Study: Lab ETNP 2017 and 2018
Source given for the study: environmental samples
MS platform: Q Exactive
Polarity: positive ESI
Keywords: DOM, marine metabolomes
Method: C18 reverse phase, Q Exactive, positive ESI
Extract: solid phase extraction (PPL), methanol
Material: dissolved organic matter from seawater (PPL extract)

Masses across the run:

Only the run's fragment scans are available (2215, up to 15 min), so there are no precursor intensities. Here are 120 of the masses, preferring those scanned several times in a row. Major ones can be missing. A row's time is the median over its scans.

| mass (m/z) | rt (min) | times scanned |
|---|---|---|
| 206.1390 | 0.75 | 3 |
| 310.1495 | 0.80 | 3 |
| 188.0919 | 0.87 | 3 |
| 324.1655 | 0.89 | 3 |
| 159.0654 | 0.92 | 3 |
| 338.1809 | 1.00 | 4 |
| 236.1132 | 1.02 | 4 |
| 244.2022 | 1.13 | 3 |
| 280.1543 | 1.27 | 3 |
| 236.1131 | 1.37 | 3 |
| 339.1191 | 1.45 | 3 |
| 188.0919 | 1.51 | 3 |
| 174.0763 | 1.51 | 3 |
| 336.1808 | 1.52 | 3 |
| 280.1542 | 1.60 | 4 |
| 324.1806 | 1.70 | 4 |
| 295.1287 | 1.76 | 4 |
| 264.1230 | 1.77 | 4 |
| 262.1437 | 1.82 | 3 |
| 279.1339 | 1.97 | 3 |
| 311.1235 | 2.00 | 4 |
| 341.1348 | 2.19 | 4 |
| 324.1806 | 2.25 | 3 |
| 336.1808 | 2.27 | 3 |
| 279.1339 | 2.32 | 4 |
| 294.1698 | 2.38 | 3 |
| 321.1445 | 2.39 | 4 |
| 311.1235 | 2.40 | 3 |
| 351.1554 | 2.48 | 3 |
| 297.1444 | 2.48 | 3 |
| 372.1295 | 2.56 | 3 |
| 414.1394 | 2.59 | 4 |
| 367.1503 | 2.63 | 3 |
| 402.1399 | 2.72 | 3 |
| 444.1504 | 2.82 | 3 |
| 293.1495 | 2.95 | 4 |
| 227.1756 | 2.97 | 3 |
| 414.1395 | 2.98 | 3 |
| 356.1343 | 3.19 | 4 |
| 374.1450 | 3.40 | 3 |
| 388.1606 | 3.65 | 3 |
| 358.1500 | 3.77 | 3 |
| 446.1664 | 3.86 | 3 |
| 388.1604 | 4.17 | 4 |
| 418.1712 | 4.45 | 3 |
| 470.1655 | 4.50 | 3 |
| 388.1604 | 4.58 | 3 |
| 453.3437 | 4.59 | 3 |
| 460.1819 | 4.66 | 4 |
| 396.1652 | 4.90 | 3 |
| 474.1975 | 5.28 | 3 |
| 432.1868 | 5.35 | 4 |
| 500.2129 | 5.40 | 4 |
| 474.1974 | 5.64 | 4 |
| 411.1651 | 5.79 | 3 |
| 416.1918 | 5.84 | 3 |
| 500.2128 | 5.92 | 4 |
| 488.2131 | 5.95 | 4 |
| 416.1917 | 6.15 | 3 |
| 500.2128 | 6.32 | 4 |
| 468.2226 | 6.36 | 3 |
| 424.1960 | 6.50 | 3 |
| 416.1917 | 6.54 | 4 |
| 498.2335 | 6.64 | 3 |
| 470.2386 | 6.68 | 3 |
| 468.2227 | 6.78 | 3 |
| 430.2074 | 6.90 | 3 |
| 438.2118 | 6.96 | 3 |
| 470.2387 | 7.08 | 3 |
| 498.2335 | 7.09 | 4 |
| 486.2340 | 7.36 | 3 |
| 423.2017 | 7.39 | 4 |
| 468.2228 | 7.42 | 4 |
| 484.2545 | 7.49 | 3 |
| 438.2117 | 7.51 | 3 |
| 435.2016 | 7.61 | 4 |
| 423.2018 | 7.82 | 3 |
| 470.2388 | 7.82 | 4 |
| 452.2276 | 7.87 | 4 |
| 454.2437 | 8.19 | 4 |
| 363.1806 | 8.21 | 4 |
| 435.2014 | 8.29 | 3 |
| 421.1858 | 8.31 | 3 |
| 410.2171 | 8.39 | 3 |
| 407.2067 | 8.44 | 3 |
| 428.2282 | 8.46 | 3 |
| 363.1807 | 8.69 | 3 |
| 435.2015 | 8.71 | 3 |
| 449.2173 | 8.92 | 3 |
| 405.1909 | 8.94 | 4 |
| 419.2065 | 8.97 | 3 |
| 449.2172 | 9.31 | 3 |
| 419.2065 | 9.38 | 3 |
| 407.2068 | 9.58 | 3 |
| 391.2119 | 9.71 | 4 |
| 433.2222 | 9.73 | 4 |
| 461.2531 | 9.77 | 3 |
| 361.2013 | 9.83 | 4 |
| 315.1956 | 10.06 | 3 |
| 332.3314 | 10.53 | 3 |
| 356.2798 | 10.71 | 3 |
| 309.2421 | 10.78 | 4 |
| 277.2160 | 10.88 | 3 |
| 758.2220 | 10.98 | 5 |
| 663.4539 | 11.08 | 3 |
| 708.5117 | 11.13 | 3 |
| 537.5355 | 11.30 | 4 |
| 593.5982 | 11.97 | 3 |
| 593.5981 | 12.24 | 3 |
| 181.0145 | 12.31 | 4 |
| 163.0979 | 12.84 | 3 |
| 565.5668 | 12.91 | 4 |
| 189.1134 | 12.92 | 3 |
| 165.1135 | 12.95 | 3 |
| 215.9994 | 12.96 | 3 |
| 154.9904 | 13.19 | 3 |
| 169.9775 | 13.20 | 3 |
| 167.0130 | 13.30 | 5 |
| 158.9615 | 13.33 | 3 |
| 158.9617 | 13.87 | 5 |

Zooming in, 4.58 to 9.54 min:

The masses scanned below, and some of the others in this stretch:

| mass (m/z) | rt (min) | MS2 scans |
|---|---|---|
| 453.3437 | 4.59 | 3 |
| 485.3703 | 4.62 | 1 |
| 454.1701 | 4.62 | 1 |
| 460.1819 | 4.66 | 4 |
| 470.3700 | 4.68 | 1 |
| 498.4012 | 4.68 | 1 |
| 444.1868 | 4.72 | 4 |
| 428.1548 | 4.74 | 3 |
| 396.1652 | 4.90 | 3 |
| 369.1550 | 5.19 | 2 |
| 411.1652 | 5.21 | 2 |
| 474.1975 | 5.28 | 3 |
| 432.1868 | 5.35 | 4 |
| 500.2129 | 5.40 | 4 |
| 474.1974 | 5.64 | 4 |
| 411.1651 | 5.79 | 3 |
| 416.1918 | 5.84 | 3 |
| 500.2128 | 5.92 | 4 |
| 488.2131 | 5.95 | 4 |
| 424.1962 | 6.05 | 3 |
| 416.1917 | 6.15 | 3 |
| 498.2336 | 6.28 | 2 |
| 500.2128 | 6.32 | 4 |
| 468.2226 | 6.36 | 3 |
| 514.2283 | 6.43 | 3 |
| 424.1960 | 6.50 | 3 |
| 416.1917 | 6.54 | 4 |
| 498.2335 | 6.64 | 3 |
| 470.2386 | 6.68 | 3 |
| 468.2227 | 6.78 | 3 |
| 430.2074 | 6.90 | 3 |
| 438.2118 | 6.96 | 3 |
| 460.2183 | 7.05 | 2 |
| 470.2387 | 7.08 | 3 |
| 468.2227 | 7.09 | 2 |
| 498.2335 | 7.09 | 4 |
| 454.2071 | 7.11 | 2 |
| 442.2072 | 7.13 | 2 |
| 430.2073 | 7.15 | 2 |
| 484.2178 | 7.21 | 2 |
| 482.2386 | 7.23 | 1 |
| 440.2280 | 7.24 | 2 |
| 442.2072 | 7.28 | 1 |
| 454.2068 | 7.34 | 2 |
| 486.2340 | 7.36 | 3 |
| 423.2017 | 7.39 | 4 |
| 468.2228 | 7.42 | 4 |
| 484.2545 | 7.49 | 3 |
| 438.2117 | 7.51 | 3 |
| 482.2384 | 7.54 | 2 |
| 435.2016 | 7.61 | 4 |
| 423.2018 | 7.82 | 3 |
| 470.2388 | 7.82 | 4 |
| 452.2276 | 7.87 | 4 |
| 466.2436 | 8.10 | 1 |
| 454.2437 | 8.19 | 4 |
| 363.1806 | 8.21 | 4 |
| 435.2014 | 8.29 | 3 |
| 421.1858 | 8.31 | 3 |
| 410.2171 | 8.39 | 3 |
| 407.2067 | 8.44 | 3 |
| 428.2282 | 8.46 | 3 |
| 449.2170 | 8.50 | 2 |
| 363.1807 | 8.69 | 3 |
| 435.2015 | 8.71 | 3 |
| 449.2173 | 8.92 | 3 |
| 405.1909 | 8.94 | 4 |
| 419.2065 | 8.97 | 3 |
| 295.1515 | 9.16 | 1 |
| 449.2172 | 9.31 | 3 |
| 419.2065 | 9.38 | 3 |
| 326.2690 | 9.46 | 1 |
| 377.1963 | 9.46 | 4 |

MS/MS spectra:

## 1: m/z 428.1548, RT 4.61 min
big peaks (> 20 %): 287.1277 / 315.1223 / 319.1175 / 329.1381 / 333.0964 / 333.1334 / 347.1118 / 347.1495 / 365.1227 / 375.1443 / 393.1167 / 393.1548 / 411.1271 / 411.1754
Likely formula C19H22O10 ([M+NH4]+, ion C19H26NO10+).
Assigned peaks:
411.1271: C19H23O10+ loss of NH3
393.1167: C19H21O9+ loss of H2O + NH3
365.1227: C18H21O8+ loss of CH5NO2
347.1118: C18H19O7+
333.1334: C18H21O6+ loss of CH5NO4
333.0964: C17H17O7+
319.1175: C17H19O6+
315.1223: C18H19O5+
287.1277: C17H19O4+

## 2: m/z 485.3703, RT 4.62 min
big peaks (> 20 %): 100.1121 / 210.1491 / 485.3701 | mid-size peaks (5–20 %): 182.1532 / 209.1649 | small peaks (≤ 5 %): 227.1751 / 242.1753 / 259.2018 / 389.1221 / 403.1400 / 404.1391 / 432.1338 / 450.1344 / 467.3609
Best ion formula, uncertain: C25H49N4O5+.
Assigned peaks:
485.3701: precursor
467.3609: C25H47N4O4+ loss of H2O
259.2018: C13H27N2O3+
242.1753: C13H24NO3+
227.1751: C12H23N2O2+
210.1491: C12H20NO2+
209.1649: C12H21N2O+
182.1532: C11H20NO+
100.1121: C6H14N+

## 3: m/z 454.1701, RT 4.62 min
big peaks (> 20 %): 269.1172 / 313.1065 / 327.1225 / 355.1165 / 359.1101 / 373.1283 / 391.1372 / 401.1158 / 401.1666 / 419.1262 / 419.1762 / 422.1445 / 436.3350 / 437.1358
Best ion formula, uncertain: C19H29NNaO10+. Another ion of the same compound would help confirm this.

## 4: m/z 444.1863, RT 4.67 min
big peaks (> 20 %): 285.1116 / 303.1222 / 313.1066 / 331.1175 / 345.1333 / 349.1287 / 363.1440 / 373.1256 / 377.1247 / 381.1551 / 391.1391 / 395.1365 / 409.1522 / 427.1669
Likely formula C20H26O10 ([M+NH4]+, ion C20H30NO10+).
Assigned peaks:
391.1391: C20H23O8+ loss of 2 H2O + NH3
381.1551: C19H25O8+ loss of CH5NO2
377.1247: C19H21O8+
363.1440: C19H23O7+
349.1287: C18H21O7+
345.1333: C19H21O6+
331.1175: C18H19O6+
313.1066: C18H17O5+
303.1222: C17H19O5+
285.1116: C17H17O4+

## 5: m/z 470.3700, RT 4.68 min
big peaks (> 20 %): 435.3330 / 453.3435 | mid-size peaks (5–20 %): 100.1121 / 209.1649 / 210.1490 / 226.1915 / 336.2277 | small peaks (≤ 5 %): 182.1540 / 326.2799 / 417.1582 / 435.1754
Tentatively O=C1CCCCC(=O)NCCCCCCNC(=O)CCCCC(=O)NCCCCCCN1 (C24H44N4O4, [M+NH4]+). Class: Lactams.
Ranked candidates for C24H44N4O4 [M+NH4]+:
O=C1CCCCC(=O)NCCCCCCNC(=O)CCCCC(=O)NCCCCCCN1, p=0.68
not listed, p=0.32
Assigned peaks:
453.3435: C24H45N4O4+ loss of NH3
435.3330: C24H43N4O3+ loss of H2O + NH3
226.1915: C12H24N3O+
210.1490: C12H20NO2+
209.1649: C12H21N2O+
182.1540: C11H20NO+
100.1121: C6H14N+

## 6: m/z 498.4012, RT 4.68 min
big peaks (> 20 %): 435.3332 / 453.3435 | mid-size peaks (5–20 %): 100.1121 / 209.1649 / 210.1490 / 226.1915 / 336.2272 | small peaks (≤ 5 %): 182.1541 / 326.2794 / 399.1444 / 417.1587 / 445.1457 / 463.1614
Neutral losses: C2H7N to 453.3435. Small ions: 100.1121 C6H14N+. No formula scored well. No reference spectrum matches.

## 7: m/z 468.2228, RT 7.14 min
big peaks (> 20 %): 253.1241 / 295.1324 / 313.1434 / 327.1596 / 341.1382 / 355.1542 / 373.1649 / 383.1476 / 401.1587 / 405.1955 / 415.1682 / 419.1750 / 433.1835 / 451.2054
Likely formula C23H30O9 ([M+NH4]+, ion C23H34NO9+).
Assigned peaks:
401.1587: C22H25O7+
383.1476: C22H23O6+
373.1649: C21H25O6+
355.1542: C21H23O5+
341.1382: C20H21O5+
327.1596: C20H23O4+

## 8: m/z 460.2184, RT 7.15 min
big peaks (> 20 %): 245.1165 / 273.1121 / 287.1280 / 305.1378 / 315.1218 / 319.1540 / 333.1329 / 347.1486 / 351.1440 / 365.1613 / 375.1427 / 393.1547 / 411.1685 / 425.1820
Likely formula C21H30O10 ([M+NH4]+, ion C21H34NO10+).
Assigned peaks:
425.1820: C21H29O9+ loss of H2O + NH3
393.1547: C20H25O8+
375.1427: C20H23O7+
351.1440: C18H23O7+
347.1486: C19H23O6+
333.1329: C18H21O6+
319.1540: C18H23O5+
315.1218: C18H19O5+
245.1165: C15H17O3+

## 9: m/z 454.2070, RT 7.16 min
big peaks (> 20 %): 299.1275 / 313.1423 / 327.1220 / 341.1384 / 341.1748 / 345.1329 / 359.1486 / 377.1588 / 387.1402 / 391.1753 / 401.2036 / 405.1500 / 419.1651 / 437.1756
The ion is C22H32NO9+.
Assigned peaks:
401.2036: C19H31NO8+•
391.1753: C21H27O7+ loss of CH5NO2
377.1588: C20H25O7+ loss of C2H7NO2
359.1486: C20H23O6+
345.1329: C19H21O6+
341.1748: C21H25O4+
341.1384: C20H21O5+
327.1220: C19H19O5+
313.1423: C19H21O4+

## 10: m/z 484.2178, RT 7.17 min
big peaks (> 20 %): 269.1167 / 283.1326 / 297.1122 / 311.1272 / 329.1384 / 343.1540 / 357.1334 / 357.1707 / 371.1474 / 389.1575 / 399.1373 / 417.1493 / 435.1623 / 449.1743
The ion is C23H34NO10+.
Assigned peaks:
371.1474: C21H23O6+
357.1707: C21H25O5+
357.1334: C20H21O6+
343.1540: C20H23O5+

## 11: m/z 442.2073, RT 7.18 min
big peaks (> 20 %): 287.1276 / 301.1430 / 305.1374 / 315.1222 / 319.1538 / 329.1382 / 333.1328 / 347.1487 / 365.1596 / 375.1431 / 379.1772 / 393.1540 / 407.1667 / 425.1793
The ion is C21H32NO9+.
Assigned peaks:
425.1793: C21H29O9+ loss of NH3
393.1540: C20H25O8+
375.1431: C20H23O7+
365.1596: C19H25O7+ loss of C2H7NO2
347.1487: C19H23O6+
333.1328: C18H21O6+
329.1382: C19H21O5+
319.1538: C18H23O5+
315.1222: C18H19O5+
305.1374: C17H21O5+
301.1430: C18H21O4+

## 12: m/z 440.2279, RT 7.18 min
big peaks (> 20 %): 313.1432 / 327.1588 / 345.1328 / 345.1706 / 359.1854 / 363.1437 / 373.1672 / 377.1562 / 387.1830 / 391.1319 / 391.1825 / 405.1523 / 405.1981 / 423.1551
Likely formula C22H30O8 ([M+NH4]+, ion C22H34NO8+).

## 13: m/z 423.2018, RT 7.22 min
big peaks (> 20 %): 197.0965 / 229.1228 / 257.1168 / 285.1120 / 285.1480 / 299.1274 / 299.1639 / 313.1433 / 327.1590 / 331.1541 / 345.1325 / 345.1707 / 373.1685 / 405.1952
Likely formula C22H30O8 ([M+H]+, ion C22H31O8+). A better scan would help confirm this.
Assigned peaks:
345.1707: C20H25O5+ loss of C2H6O3
345.1325: C19H21O6+
331.1541: C19H23O5+ loss of C3H8O3
327.1590: C20H23O4+
313.1433: C19H21O4+
299.1639: C19H23O3+
285.1480: C18H21O3+
257.1168: C16H17O3+
229.1228: C15H17O2+
197.0965: C14H13O+

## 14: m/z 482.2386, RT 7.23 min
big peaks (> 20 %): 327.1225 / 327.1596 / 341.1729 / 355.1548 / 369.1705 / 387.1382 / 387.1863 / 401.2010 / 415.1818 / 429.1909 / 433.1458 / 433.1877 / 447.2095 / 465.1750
Likely formula C24H32O9 ([M+NH4]+, ion C24H36NO9+).

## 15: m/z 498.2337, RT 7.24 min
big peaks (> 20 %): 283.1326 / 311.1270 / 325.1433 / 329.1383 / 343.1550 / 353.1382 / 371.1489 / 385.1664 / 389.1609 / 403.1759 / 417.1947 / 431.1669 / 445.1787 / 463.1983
Best ion formula, uncertain: C24H36NO10+.
Assigned peaks:
463.1983: C24H31O9+ loss of H2O + NH3
403.1759: C22H27O7+
389.1609: C21H25O7+
385.1664: C22H25O6+
371.1489: C21H23O6+
353.1382: C21H21O5+

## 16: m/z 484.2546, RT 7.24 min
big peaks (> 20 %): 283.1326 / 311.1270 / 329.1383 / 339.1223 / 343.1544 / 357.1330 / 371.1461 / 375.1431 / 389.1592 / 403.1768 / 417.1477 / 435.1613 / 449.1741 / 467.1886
Best ion formula, uncertain: C24H38NO9+. A better scan would help confirm this. Much of the strong signal is not assigned to this ion.

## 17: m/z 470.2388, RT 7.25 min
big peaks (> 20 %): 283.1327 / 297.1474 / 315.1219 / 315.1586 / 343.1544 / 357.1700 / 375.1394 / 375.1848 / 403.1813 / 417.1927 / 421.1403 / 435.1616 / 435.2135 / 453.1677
The ion is C23H36NO9+. Much of the strong signal is not assigned to this ion.

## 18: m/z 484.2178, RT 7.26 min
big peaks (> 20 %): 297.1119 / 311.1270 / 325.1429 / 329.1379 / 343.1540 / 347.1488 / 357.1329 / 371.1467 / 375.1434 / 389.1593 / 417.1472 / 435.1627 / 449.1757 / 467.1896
Likely formula C23H30O10 ([M+NH4]+, ion C23H34NO10+).
Assigned peaks:
467.1896: C23H31O10+ loss of NH3
389.1593: C21H25O7+
375.1434: C20H23O7+
357.1329: C20H21O6+
347.1488: C19H23O6+
343.1540: C20H23O5+
325.1429: C20H21O4+

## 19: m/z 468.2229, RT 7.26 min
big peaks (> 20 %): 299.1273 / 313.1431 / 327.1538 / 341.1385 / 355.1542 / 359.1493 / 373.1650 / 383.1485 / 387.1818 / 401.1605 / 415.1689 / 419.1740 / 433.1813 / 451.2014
The ion is C23H34NO9+.
Assigned peaks:
401.1605: C22H25O7+
387.1818: C22H27O6+
383.1485: C22H23O6+
373.1650: C21H25O6+
359.1493: C20H23O6+
355.1542: C21H23O5+
341.1385: C20H21O5+

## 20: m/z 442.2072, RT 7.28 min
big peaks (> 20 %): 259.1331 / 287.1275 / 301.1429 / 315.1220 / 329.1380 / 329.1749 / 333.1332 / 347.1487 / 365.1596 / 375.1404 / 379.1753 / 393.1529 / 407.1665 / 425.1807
The ion is C21H32NO9+.
Assigned peaks:
425.1807: C21H29O9+ loss of NH3
393.1529: C20H25O8+
379.1753: C20H27O7+ loss of CH5NO2
365.1596: C19H25O7+ loss of C2H7NO2
347.1487: C19H23O6+
333.1332: C18H21O6+
329.1749: C20H25O4+
329.1380: C19H21O5+
315.1220: C18H19O5+
301.1429: C18H21O4+
259.1331: C16H19O3+

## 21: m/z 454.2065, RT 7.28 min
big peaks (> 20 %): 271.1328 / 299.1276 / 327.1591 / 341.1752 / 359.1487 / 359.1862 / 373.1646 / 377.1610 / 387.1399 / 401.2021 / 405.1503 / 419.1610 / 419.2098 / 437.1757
Likely formula C22H28O9 ([M+NH4]+, ion C22H32NO9+).
Assigned peaks:
377.1610: C20H25O7+ loss of C2H7NO2
373.1646: C21H25O6+
359.1862: C21H27O5+ loss of CH5NO4
359.1487: C20H23O6+
341.1752: C21H25O4+
327.1591: C20H23O4+
271.1328: C17H19O3+

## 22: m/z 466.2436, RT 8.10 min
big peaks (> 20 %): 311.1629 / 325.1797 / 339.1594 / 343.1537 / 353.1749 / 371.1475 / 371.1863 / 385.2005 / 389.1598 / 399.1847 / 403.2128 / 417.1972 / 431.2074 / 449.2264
Likely formula C24H32O8 ([M+NH4]+, ion C24H36NO8+).
Assigned peaks:
431.2074: C24H31O7+ loss of H2O + NH3
403.2128: C23H31O6+ loss of CH5NO2
389.1598: C21H25O7+
385.2005: C23H29O5+
371.1863: C22H27O5+
371.1475: C21H23O6+
353.1749: C22H25O4+
339.1594: C21H23O4+
325.1797: C21H25O3+

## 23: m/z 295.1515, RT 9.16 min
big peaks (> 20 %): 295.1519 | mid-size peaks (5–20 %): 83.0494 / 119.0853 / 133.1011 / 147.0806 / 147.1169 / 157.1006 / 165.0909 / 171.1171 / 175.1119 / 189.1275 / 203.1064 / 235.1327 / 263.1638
Likely formula C14H24O5 ([M+Na]+, ion C14H24NaO5+). Another ion of the same compound would help confirm this.
Assigned peaks:
295.1519: precursor
235.1327: C14H19O3+
203.1064: C13H15O2+
189.1275: C13H17O+
175.1119: C12H15O+
171.1171: C13H15+
165.0909: C10H13O2+
157.1006: C12H13+
147.1169: C11H15+
147.0806: C10H11O+
133.1011: C10H13+
119.0853: C9H11+
83.0494: C5H7O+

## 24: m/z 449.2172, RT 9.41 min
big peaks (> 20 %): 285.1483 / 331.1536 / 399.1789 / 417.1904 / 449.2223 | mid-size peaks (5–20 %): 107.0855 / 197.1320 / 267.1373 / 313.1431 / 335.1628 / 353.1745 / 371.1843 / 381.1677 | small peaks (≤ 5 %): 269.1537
Likely formula C24H32O8 ([M+H]+, ion C24H33O8+).
Assigned peaks:
449.2223: precursor
417.1904: C23H29O7+ loss of CH4O
399.1789: C23H27O6+
371.1843: C22H27O5+ loss of C2H6O3
353.1745: C22H25O4+
335.1628: C22H23O3+
331.1536: C19H23O5+
313.1431: C19H21O4+
285.1483: C18H21O3+
269.1537: C18H21O2+
267.1373: C18H19O2+
197.1320: C15H17+
107.0855: C8H11+

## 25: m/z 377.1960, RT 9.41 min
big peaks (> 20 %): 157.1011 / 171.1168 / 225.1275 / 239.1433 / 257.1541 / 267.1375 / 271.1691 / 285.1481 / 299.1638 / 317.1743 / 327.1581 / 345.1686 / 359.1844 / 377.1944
The ion is C21H29O6+.
Assigned peaks:
377.1944: precursor
359.1844: C21H27O5+ loss of H2O
345.1686: C20H25O5+ loss of CH4O
327.1581: C20H23O4+
317.1743: C19H25O4+ loss of C2H4O2
299.1638: C19H23O3+ loss of C2H6O3
285.1481: C18H21O3+ loss of C3H8O3
271.1691: C18H23O2+
267.1375: C18H19O2+
257.1541: C17H21O2+
239.1433: C17H19O+
225.1275: C16H17O+
171.1168: C13H15+
157.1011: C12H13+

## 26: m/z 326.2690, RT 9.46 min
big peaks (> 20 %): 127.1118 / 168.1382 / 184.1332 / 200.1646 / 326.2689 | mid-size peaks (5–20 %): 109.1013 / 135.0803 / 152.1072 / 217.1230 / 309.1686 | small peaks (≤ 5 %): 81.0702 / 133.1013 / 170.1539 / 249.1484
The ion is C19H36NO3+.
Assigned peaks:
326.2689: precursor
200.1646: C11H22NO2+
184.1332: C10H18NO2+
170.1539: C10H20NO+
168.1382: C10H18NO+
152.1072: C9H14NO+
135.0803: C9H11O+
133.1013: C10H13+
127.1118: C8H15O+
109.1013: C8H13+
81.0702: C6H9+

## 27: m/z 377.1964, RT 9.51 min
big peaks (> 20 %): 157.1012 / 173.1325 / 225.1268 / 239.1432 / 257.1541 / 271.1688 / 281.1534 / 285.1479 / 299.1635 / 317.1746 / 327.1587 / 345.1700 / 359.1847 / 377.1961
Likely formula C21H28O6 ([M+H]+, ion C21H29O6+).
Assigned peaks:
377.1961: precursor
359.1847: C21H27O5+ loss of H2O
345.1700: C20H25O5+ loss of CH4O
327.1587: C20H23O4+
317.1746: C19H25O4+ loss of C2H4O2
299.1635: C19H23O3+ loss of C2H6O3
285.1479: C18H21O3+ loss of C3H8O3
281.1534: C19H21O2+
271.1688: C18H23O2+
257.1541: C17H21O2+
239.1432: C17H19O+
225.1268: C16H17O+
173.1325: C13H17+
157.1012: C12H13+

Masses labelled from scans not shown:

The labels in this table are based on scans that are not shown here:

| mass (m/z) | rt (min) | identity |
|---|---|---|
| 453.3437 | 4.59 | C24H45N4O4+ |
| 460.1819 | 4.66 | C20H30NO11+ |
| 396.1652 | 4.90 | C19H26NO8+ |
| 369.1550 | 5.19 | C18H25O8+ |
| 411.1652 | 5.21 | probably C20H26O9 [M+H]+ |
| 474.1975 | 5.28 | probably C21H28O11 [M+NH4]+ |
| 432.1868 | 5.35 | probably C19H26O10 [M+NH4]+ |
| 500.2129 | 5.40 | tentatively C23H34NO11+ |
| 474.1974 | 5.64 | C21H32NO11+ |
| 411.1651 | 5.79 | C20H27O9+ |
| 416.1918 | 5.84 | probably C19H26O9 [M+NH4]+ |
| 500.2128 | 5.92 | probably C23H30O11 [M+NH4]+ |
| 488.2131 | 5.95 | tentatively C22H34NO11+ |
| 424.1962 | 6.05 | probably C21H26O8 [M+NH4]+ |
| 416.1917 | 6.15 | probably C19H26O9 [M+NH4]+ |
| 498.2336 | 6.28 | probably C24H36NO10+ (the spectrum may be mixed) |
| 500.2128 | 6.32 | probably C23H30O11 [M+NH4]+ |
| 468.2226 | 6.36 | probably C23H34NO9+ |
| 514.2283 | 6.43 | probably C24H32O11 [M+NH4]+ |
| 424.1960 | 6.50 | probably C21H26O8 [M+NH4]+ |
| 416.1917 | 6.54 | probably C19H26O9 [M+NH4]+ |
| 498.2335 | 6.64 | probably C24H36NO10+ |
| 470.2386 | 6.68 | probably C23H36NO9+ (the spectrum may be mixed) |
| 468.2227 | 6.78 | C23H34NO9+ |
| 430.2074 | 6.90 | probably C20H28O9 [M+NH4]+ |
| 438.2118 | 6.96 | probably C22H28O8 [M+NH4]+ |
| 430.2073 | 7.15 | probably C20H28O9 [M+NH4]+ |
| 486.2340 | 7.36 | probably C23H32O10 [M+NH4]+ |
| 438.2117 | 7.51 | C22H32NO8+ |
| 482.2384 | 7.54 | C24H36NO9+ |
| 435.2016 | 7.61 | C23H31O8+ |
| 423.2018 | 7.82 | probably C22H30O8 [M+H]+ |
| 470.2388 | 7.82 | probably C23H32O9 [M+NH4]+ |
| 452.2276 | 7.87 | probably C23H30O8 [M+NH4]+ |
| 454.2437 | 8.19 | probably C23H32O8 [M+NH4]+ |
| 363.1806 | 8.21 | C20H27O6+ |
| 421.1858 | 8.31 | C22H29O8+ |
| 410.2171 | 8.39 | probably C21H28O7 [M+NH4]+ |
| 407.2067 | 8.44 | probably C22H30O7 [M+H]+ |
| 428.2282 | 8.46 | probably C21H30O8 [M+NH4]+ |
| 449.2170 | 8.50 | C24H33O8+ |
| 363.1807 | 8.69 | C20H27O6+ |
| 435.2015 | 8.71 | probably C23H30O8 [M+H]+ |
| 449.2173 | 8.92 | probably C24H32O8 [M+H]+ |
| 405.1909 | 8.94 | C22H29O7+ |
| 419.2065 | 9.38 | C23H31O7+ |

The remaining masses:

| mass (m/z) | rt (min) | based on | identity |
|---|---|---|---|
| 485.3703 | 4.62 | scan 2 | tentatively C25H49N4O5+ |
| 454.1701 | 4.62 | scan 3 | tentatively C19H29NNaO10+ |
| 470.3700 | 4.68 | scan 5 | tentatively O=C1CCCCC(=O)NCCCCCCNC(=O)CCCCC(=O)NCCCCCCN1, C24H44N4O4 [M+NH4]+, usually a lab contaminant |
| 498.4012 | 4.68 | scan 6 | unknown |
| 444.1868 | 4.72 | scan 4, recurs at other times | probably C20H26O10 [M+NH4]+ (perhaps background, or a peak's tail) |
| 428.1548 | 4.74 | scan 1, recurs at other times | probably C19H22O10 [M+NH4]+ (perhaps background, or a peak's tail) |
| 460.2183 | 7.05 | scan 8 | probably C21H30O10 [M+NH4]+ |
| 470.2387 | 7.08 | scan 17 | probably C23H36NO9+ (the spectrum may be mixed) |
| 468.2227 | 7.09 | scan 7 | probably C23H30O9 [M+NH4]+ |
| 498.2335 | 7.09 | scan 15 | tentatively C24H36NO10+ |
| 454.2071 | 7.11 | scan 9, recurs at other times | C22H32NO9+ (perhaps background, or a peak's tail) |
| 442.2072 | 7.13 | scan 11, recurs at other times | C21H32NO9+ (perhaps background, or a peak's tail) |
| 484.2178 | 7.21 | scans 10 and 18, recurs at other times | probably C23H30O10 [M+NH4]+ (perhaps background, or a peak's tail) |
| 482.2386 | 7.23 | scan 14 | probably C24H32O9 [M+NH4]+ |
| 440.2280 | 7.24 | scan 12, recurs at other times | probably C22H30O8 [M+NH4]+ (perhaps background, or a peak's tail) |
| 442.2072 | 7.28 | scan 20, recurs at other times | C21H32NO9+ (perhaps background, or a peak's tail) |
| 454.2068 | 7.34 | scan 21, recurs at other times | probably C22H28O9 [M+NH4]+ (perhaps background, or a peak's tail) |
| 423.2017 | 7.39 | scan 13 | probably C22H30O8 [M+H]+ |
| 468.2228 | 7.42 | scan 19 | C23H34NO9+ |
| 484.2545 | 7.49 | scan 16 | tentatively C24H38NO9+ (the spectrum may be mixed) |
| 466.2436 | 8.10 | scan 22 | probably C24H32O8 [M+NH4]+ |
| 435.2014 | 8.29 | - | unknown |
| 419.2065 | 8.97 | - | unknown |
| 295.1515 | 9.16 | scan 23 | probably C14H24O5 [M+Na]+ |
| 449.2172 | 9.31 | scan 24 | probably C24H32O8 [M+H]+ |
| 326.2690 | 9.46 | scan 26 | C19H36NO3+ |
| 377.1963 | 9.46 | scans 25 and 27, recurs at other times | probably C21H28O6 [M+H]+ (perhaps background, or a peak's tail) |